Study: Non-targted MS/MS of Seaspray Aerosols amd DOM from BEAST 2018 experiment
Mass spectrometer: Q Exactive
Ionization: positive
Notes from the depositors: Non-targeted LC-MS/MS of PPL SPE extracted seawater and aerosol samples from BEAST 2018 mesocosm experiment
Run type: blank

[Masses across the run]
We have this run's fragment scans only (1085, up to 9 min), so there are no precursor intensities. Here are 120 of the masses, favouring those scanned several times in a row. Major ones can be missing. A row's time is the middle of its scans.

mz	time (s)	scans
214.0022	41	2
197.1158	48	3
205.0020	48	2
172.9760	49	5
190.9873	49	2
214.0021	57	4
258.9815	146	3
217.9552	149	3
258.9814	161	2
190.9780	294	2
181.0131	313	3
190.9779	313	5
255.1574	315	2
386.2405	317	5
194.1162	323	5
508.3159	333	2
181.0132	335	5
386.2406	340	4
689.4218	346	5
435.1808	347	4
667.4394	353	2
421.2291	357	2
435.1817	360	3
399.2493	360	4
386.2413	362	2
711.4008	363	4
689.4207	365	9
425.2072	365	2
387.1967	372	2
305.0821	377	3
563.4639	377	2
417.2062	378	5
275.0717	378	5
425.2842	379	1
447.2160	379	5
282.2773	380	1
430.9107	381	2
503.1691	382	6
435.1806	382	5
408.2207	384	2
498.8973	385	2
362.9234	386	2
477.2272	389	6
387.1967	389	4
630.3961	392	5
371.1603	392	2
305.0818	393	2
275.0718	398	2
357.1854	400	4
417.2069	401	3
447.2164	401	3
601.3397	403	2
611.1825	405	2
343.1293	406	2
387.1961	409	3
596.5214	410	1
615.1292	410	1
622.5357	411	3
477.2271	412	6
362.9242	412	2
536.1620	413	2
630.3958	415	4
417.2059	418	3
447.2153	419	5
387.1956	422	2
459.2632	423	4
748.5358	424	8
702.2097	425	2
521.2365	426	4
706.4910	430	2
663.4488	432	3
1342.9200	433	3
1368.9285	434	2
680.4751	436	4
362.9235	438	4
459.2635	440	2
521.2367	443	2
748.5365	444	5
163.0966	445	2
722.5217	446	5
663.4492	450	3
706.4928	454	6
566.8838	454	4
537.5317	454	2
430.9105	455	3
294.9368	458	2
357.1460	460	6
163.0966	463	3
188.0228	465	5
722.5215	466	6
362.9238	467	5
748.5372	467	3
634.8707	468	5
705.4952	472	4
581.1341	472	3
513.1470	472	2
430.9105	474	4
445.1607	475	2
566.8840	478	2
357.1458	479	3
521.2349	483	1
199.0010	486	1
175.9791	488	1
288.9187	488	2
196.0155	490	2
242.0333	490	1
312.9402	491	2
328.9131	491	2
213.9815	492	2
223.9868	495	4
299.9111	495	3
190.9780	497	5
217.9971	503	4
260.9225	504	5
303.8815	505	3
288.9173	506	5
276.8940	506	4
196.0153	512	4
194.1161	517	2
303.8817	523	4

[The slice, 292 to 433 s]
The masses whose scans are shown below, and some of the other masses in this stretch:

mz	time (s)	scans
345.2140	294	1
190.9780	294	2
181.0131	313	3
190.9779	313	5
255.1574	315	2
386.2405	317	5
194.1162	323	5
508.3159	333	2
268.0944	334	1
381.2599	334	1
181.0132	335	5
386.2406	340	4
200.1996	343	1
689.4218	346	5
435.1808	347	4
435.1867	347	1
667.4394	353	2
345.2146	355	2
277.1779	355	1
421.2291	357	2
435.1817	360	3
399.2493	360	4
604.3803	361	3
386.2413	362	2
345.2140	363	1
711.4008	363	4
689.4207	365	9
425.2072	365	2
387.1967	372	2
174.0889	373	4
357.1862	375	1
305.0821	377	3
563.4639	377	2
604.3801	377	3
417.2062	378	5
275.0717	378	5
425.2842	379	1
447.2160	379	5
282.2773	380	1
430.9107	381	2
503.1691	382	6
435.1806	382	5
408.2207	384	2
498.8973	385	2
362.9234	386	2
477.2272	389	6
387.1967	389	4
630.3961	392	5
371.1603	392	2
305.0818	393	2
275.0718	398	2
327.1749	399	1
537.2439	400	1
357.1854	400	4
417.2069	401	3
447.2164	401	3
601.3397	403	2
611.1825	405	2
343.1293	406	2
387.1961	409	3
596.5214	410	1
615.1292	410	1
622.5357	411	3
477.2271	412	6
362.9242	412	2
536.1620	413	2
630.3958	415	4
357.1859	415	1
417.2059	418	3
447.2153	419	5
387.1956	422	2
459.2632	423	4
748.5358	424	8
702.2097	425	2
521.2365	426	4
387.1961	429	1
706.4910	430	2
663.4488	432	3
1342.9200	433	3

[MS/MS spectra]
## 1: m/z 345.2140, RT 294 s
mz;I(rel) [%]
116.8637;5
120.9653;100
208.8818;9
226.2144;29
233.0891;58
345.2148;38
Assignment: Ion formula C16H35NaO4P+; adduct and structure open.

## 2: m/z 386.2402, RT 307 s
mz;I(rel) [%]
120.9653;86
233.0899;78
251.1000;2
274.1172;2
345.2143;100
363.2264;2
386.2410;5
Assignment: Best ion formula, uncertain: C18H38NNaO4P+. This ion alone may not settle the call. Confidence 0.80.
Peak assignments:
  233.0899 = C8H19NaO4P+
  345.2143 = C16H35NaO4P+ (loss of C2H3N)
  386.2410 = C18H38NNaO4P+ precursor

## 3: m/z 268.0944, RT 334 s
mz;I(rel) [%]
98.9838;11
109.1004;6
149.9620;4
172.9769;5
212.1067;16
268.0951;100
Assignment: Best ion formula, uncertain: C16H14NO3+. This scan alone may not settle the call.

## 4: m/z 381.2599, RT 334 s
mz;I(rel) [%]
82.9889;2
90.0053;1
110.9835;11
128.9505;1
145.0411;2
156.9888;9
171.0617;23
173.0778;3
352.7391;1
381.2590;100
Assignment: Likely formula C20H38O5 ([M+Na]+, ion C20H38NaO5+). This ion alone may not settle the call. Confidence 0.78.
Peak assignments:
  171.0617 = C6H12NaO4+
  173.0778 = C6H14NaO4+
  381.2590 = C20H38NaO5+ precursor

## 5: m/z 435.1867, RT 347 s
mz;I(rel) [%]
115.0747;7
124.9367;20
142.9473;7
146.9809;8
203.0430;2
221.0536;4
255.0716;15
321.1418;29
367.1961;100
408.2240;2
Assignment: Best ion formula, uncertain: C23H28N2NaO5+. Confidence 0.58.
Peak assignments:
  115.0747 = C6H11O2+
  255.0716 = C12H12N2NaO3+
  321.1418 = C16H21N2O5+

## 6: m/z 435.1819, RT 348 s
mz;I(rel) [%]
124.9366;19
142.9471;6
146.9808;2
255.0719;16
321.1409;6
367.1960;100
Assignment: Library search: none. Candidate ion formulas, none certain: C18H28N4NaO7+ 0.08.

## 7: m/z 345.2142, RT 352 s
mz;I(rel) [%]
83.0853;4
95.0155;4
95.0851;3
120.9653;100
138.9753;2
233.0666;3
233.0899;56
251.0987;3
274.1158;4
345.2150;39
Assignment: Ion formula C16H35NaO4P+; adduct and structure open. Much of the strong signal is not assigned to this ion.

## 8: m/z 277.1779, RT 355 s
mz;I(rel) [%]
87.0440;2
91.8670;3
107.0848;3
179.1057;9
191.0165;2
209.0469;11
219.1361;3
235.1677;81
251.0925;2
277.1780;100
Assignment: Likely formula C17H24O3 ([M+H]+, ion C17H25O3+). Confidence 0.72.
Peak assignments:
  179.1057 = C11H15O2+ (loss of C6H10O)
  235.1677 = C15H23O2+ (loss of C2H2O)
  277.1780 = C17H25O3+ precursor
Possible structures for C17H24O3 [M+H]+ (probability):
  (3,6-ditert-butyl-2-formylphenyl) acetate, CC(=O)Oc1c(C(C)(C)C)ccc(C(C)(C)C)c1C=O: 0.09
  (2,6-ditert-butyl-4-formylphenyl) acetate, CC(=O)Oc1c(C(C)(C)C)cc(C=O)cc1C(C)(C)C: 0.04
  CC(=O)OC=C1C=C(C(C)(C)C)C(=O)C(C(C)(C)C)=C1: 0.03
  not listed: 0.84

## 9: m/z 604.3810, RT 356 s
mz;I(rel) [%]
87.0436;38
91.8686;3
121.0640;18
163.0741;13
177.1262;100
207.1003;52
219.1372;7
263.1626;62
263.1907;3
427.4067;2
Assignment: Likely Cc1cc(CCC(=O)OCCOCCOCCOC(=O)CCc2cc(C)c(O)c(C(C)(C)C)c2)cc(C(C)(C)C)c1O (C34H50O8, [M+NH4]+). Confidence 0.84. Class: Benzene and substituted derivatives.
Peak assignments:
  87.0436 = C4H7O2+
  121.0640 = C8H9O+
  163.0741 = C10H11O2+
  177.1262 = C12H17O+ (*Cc1cc(C)c(O)c(C(C)(C)C)c1)
  207.1003 = C12H15O3+
  219.1372 = C14H19O2+ (*C(=O)CCc1cc(C)c(O)c(C(C)(C)C)c1)
  263.1626 = C16H23O3+ (*CCOC(=O)CCc1cc(C)c(O)c(C(C)(C)C)c1)
Possible structures for C34H50O8 [M+NH4]+ (probability):
  Cc1cc(CCC(=O)OCCOCCOCCOC(=O)CCc2cc(C)c(O)c(C(C)(C)C)c2)cc(C(C)(C)C)c1O: 0.84
  not listed: 0.16

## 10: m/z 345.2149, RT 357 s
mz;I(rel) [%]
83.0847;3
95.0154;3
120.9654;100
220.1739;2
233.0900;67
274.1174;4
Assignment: Ion formula C16H35NaO4P+; adduct and structure open.

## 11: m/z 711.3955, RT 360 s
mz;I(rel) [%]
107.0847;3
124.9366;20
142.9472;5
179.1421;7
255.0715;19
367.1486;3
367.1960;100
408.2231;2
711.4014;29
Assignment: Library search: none. Candidate ion formulas, none certain: C43H55N2O7+ 0.08.

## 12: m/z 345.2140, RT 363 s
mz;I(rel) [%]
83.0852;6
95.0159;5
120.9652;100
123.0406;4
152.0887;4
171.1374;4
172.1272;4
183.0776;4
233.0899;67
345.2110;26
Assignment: Ion formula C16H35NaO4P+; adduct and structure open. Much of the strong signal is not assigned to this ion.

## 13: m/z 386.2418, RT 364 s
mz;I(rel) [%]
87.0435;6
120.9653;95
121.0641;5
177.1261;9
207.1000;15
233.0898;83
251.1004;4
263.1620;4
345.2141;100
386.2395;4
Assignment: Best ion formula, uncertain: C18H38NNaO4P+. This ion alone may not settle the call. Confidence 0.77.
Peak assignments:
  121.0641 = C8H9O+
  177.1261 = C12H17O+
  233.0898 = C8H19NaO4P+
  345.2141 = C16H35NaO4P+ (loss of C2H3N)
  386.2395 = C18H38NNaO4P+ precursor

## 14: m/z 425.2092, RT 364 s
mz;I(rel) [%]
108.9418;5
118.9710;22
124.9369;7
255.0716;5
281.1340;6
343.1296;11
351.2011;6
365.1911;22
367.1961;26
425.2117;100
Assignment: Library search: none. Formula: undetermined.

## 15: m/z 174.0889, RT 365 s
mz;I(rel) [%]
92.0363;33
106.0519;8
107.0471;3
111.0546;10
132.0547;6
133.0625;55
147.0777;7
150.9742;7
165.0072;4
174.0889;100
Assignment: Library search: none. Formula: undetermined. Mass differences fit HCN to 147.0777.

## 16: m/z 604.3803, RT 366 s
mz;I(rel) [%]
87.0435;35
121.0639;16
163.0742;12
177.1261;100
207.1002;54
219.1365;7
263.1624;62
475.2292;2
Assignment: Likely Cc1cc(CCC(=O)OCCOCCOCCOC(=O)CCc2cc(C)c(O)c(C(C)(C)C)c2)cc(C(C)(C)C)c1O (C34H50O8, [M+NH4]+). Confidence 0.85. Class: Benzene and substituted derivatives.
Peak assignments:
  87.0435 = C4H7O2+
  121.0639 = C8H9O+
  163.0742 = C10H11O2+
  177.1261 = C12H17O+ (*Cc1cc(C)c(O)c(C(C)(C)C)c1)
  207.1002 = C12H15O3+
  219.1365 = C14H19O2+ (*C(=O)CCc1cc(C)c(O)c(C(C)(C)C)c1)
  263.1624 = C16H23O3+ (*CCOC(=O)CCc1cc(C)c(O)c(C(C)(C)C)c1)
Possible structures for C34H50O8 [M+NH4]+ (probability):
  Cc1cc(CCC(=O)OCCOCCOCCOC(=O)CCc2cc(C)c(O)c(C(C)(C)C)c2)cc(C(C)(C)C)c1O: 0.85
  not listed: 0.15

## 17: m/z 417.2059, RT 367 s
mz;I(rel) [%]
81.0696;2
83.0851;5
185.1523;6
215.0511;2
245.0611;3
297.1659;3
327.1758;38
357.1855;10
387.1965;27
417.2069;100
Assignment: Likely formula C18H34O9 ([M+Na]+, ion C18H34NaO9+). This ion alone may not settle the call. Confidence 0.78.
Peak assignments:
  81.0696 = C6H9+
  83.0851 = C6H11+
  185.1523 = C11H21O2+
  215.0511 = C7H12NaO6+
  245.0611 = C8H14NaO7+
  297.1659 = C14H26NaO5+
  327.1758 = C15H28NaO6+ (loss of C3H6O3)
  357.1855 = C16H30NaO7+ (loss of C2H4O2)
  387.1965 = C17H32NaO8+ (loss of CH2O)
  417.2069 = C18H34NaO9+ precursor

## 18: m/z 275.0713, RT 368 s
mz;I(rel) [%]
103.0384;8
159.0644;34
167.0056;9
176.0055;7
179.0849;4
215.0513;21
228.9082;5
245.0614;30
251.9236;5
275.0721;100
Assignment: Best ion formula, uncertain: C9H16NaO8+. Confidence 0.62.
Peak assignments:
  103.0384 = C4H7O3+
  159.0644 = C7H11O4+
  215.0513 = C7H12NaO6+ (loss of C2H4O2)
  245.0614 = C8H14NaO7+ (loss of CH2O)
  275.0721 = C9H16NaO8+ precursor
Possible structures for C9H16O8 [M+Na]+ (probability):
  acetyloxymethoxymethoxymethoxymethoxymethyl acetate, CC(=O)OCOCOCOCOCOC(C)=O: 0.27
  not listed: 0.73

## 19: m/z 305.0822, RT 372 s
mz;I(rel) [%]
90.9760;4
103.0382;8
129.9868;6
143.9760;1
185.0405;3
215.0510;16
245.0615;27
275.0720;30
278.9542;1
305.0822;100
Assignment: Best ion formula, uncertain: C10H18NaO9+. Confidence 0.62.
Peak assignments:
  103.0382 = C4H7O3+
  185.0405 = C6H10NaO5+
  215.0510 = C7H12NaO6+ (loss of C3H6O3)
  245.0615 = C8H14NaO7+ (loss of C2H4O2)
  275.0720 = C9H16NaO8+ (loss of CH2O)
  305.0822 = C10H18NaO9+ precursor

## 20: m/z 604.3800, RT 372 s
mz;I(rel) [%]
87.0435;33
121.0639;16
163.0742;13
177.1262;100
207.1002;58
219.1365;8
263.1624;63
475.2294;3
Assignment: Likely Cc1cc(CCC(=O)OCCOCCOCCOC(=O)CCc2cc(C)c(O)c(C(C)(C)C)c2)cc(C(C)(C)C)c1O (C34H50O8, [M+NH4]+). Confidence 0.85. Class: Benzene and substituted derivatives.
Peak assignments:
  87.0435 = C4H7O2+
  121.0639 = C8H9O+
  163.0742 = C10H11O2+
  177.1262 = C12H17O+ (*Cc1cc(C)c(O)c(C(C)(C)C)c1)
  207.1002 = C12H15O3+
  219.1365 = C14H19O2+ (*C(=O)CCc1cc(C)c(O)c(C(C)(C)C)c1)
  263.1624 = C16H23O3+ (*CCOC(=O)CCc1cc(C)c(O)c(C(C)(C)C)c1)
Possible structures for C34H50O8 [M+NH4]+ (probability):
  Cc1cc(CCC(=O)OCCOCCOCCOC(=O)CCc2cc(C)c(O)c(C(C)(C)C)c2)cc(C(C)(C)C)c1O: 0.85
  not listed: 0.15

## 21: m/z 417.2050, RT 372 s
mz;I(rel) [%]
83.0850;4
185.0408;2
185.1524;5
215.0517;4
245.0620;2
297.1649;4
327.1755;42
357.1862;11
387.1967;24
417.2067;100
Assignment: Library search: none. Candidate ion formulas, none certain: C24H33O4S+ 0.17.

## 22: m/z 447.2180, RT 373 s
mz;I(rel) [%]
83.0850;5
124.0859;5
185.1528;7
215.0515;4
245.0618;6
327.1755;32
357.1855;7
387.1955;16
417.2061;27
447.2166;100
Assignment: Best ion formula, uncertain: C19H36NaO10+. This ion alone may not settle the call. Confidence 0.75.
Peak assignments:
  83.0850 = C6H11+
  185.1528 = C11H21O2+
  215.0515 = C7H12NaO6+
  245.0618 = C8H14NaO7+
  327.1755 = C15H28NaO6+
  357.1855 = C16H30NaO7+ (loss of C3H6O3)
  387.1955 = C17H32NaO8+ (loss of C2H4O2)
  417.2061 = C18H34NaO9+ (loss of CH2O)
  447.2166 = C19H36NaO10+ precursor

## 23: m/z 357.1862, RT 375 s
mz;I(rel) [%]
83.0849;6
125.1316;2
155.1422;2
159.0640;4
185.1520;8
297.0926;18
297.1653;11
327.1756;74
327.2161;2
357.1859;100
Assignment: Best ion formula, uncertain: C16H30NaO7+. Confidence 0.62.
Peak assignments:
  83.0849 = C6H11+
  159.0640 = C7H11O4+
  185.1520 = C11H21O2+
  297.1653 = C14H26NaO5+ (loss of C2H4O2)
  327.1756 = C15H28NaO6+ (loss of CH2O)
  357.1859 = C16H30NaO7+ precursor

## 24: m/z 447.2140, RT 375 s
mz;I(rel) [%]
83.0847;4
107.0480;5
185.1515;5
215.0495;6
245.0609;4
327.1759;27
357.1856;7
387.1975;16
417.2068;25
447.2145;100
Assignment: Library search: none. Formula: undetermined.

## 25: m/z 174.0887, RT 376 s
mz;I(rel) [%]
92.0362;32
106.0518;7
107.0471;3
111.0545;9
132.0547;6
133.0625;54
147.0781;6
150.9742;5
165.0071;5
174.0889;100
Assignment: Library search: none. Formula: undetermined. Mass differences fit HCN to 147.0781.

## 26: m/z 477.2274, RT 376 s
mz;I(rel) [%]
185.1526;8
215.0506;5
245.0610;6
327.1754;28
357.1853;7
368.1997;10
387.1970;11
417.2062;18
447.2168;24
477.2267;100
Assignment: Best ion formula, uncertain: C20H38NaO11+. Confidence 0.66.
Peak assignments:
  185.1526 = C11H21O2+
  215.0506 = C7H12NaO6+
  245.0610 = C8H14NaO7+
  327.1754 = C15H28NaO6+
  357.1853 = C16H30NaO7+
  417.2062 = C18H34NaO9+ (loss of C2H4O2)
  447.2168 = C19H36NaO10+ (loss of CH2O)
  477.2267 = C20H38NaO11+ precursor

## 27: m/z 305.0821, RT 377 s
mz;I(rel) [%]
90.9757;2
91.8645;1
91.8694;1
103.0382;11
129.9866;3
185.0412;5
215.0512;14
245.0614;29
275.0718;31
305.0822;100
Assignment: Best ion formula, uncertain: C10H18NaO9+. Confidence 0.62.
Peak assignments:
  103.0382 = C4H7O3+
  185.0412 = C6H10NaO5+
  215.0512 = C7H12NaO6+ (loss of C3H6O3)
  245.0614 = C8H14NaO7+ (loss of C2H4O2)
  275.0718 = C9H16NaO8+ (loss of CH2O)
  305.0822 = C10H18NaO9+ precursor

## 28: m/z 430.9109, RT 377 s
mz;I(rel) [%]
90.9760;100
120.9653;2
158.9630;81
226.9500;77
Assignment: Reads as salt cluster ion. Confidence 0.84.

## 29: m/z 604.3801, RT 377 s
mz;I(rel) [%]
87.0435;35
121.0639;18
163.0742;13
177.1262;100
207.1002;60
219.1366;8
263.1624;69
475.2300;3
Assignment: Likely Cc1cc(CCC(=O)OCCOCCOCCOC(=O)CCc2cc(C)c(O)c(C(C)(C)C)c2)cc(C(C)(C)C)c1O (C34H50O8, [M+NH4]+). Confidence 0.85.
Peak assignments:
  87.0435 = C4H7O2+
  121.0639 = C8H9O+
  163.0742 = C10H11O2+
  177.1262 = C12H17O+ (*Cc1cc(C)c(O)c(C(C)(C)C)c1)
  207.1002 = C12H15O3+
  219.1366 = C14H19O2+ (*C(=O)CCc1cc(C)c(O)c(C(C)(C)C)c1)
  263.1624 = C16H23O3+ (*CCOC(=O)CCc1cc(C)c(O)c(C(C)(C)C)c1)
Possible structures for C34H50O8 [M+NH4]+ (probability):
  Cc1cc(CCC(=O)OCCOCCOCCOC(=O)CCc2cc(C)c(O)c(C(C)(C)C)c2)cc(C(C)(C)C)c1O: 0.85
  not listed: 0.15

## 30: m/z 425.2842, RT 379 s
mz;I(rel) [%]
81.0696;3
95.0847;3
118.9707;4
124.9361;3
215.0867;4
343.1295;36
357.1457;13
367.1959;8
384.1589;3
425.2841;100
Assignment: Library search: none. Formula: undetermined.

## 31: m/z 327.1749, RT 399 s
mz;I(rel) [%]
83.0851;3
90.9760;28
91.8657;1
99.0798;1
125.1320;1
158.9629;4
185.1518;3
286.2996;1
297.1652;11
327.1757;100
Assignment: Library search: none. Formula: undetermined. Mass differences fit CH2O to 297.1652.

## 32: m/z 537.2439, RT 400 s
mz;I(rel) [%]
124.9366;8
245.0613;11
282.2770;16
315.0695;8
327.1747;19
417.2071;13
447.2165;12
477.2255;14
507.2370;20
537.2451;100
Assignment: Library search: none. Formula: undetermined.

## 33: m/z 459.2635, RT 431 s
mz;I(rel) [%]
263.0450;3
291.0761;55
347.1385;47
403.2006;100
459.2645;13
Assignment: Best ion formula, uncertain: C27H40O4P+. Confidence 0.54.
Peak assignments:
  291.0761 = C15H16O4P+
  347.1385 = C19H24O4P+
  403.2006 = C23H32O4P+ (loss of C4H8)
  459.2645 = C27H40O4P+ precursor

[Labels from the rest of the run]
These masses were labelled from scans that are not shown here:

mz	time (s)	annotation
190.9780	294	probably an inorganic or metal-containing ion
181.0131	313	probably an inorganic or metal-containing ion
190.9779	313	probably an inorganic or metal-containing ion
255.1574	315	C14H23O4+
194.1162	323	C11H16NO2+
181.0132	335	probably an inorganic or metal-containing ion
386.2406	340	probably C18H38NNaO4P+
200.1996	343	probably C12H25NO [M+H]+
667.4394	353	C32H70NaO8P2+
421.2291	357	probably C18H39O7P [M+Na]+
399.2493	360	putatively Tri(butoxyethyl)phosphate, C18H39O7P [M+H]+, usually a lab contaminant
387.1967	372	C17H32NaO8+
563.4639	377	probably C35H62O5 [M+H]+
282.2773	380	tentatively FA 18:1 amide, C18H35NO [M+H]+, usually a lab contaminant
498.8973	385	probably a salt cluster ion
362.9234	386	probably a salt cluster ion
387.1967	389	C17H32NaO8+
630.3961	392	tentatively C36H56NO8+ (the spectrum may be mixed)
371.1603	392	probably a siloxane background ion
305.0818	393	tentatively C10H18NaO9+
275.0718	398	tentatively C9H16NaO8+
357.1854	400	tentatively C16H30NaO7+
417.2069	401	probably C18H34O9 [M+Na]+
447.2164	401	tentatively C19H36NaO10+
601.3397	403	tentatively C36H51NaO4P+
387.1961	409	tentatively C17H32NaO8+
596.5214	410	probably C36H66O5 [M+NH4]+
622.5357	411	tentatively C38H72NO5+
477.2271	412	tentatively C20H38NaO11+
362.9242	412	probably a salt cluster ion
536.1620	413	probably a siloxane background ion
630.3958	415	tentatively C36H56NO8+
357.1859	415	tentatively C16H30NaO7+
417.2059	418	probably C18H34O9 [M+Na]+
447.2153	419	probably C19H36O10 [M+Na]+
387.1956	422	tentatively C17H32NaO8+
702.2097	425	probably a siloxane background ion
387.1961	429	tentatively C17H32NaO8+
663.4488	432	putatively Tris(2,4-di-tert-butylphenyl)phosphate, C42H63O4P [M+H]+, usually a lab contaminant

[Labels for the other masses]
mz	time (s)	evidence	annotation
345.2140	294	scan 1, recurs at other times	probably C16H35NaO4P+ (perhaps background, or a peak's tail)
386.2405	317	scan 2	tentatively C18H38NNaO4P+
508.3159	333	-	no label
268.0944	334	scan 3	tentatively C16H14NO3+
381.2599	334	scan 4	probably C20H38O5 [M+Na]+
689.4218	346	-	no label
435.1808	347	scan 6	no label
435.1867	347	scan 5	tentatively C23H28N2NaO5+
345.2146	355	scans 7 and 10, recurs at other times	probably C16H35NaO4P+ (the spectrum may be mixed) (perhaps background, or a peak's tail)
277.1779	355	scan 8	probably C17H24O3 [M+H]+
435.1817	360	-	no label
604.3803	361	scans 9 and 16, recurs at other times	likely Cc1cc(CCC(=O)OCCOCCOCCOC(=O)CCc2cc(C)c(O)c(C(C)(C)C)c2)cc(C(C)(C)C)c1O, C34H50O8 [M+NH4]+, usually a lab contaminant (perhaps background, or a peak's tail)
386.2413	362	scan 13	tentatively C18H38NNaO4P+
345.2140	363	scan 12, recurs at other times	probably C16H35NaO4P+ (the spectrum may be mixed) (perhaps background, or a peak's tail)
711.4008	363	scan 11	no label
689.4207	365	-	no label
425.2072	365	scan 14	no label
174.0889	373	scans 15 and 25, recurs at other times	no label (perhaps background, or a peak's tail)
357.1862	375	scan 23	tentatively C16H30NaO7+
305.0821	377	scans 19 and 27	tentatively C10H18NaO9+
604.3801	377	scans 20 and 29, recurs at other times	likely Cc1cc(CCC(=O)OCCOCCOCCOC(=O)CCc2cc(C)c(O)c(C(C)(C)C)c2)cc(C(C)(C)C)c1O, C34H50O8 [M+NH4]+, usually a lab contaminant (perhaps background, or a peak's tail)
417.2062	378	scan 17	probably C18H34O9 [M+Na]+
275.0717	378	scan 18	tentatively C9H16NaO8+
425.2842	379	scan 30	no label
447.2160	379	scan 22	tentatively C19H36NaO10+
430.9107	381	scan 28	probably a salt cluster ion
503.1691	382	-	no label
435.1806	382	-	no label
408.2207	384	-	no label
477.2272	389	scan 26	tentatively C20H38NaO11+
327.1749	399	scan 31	no label
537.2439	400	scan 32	no label
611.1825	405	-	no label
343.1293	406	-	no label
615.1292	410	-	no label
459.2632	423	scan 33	tentatively C27H40O4P+
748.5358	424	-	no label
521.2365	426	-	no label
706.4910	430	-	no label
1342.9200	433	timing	probably [2M+NH4]+ of the molecule that gives 663.4488 (putatively Tris(2,4-di-tert-butylphenyl)phosphate), usually a lab contaminant

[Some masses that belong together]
- At 432 s, 2 masses probably come from one molecule, putatively Tris(2,4-di-tert-butylphenyl)phosphate (C42H63O4P), usually a lab contaminant: 663.4488 [M+H]+ and 1342.9200 [2M+NH4]+.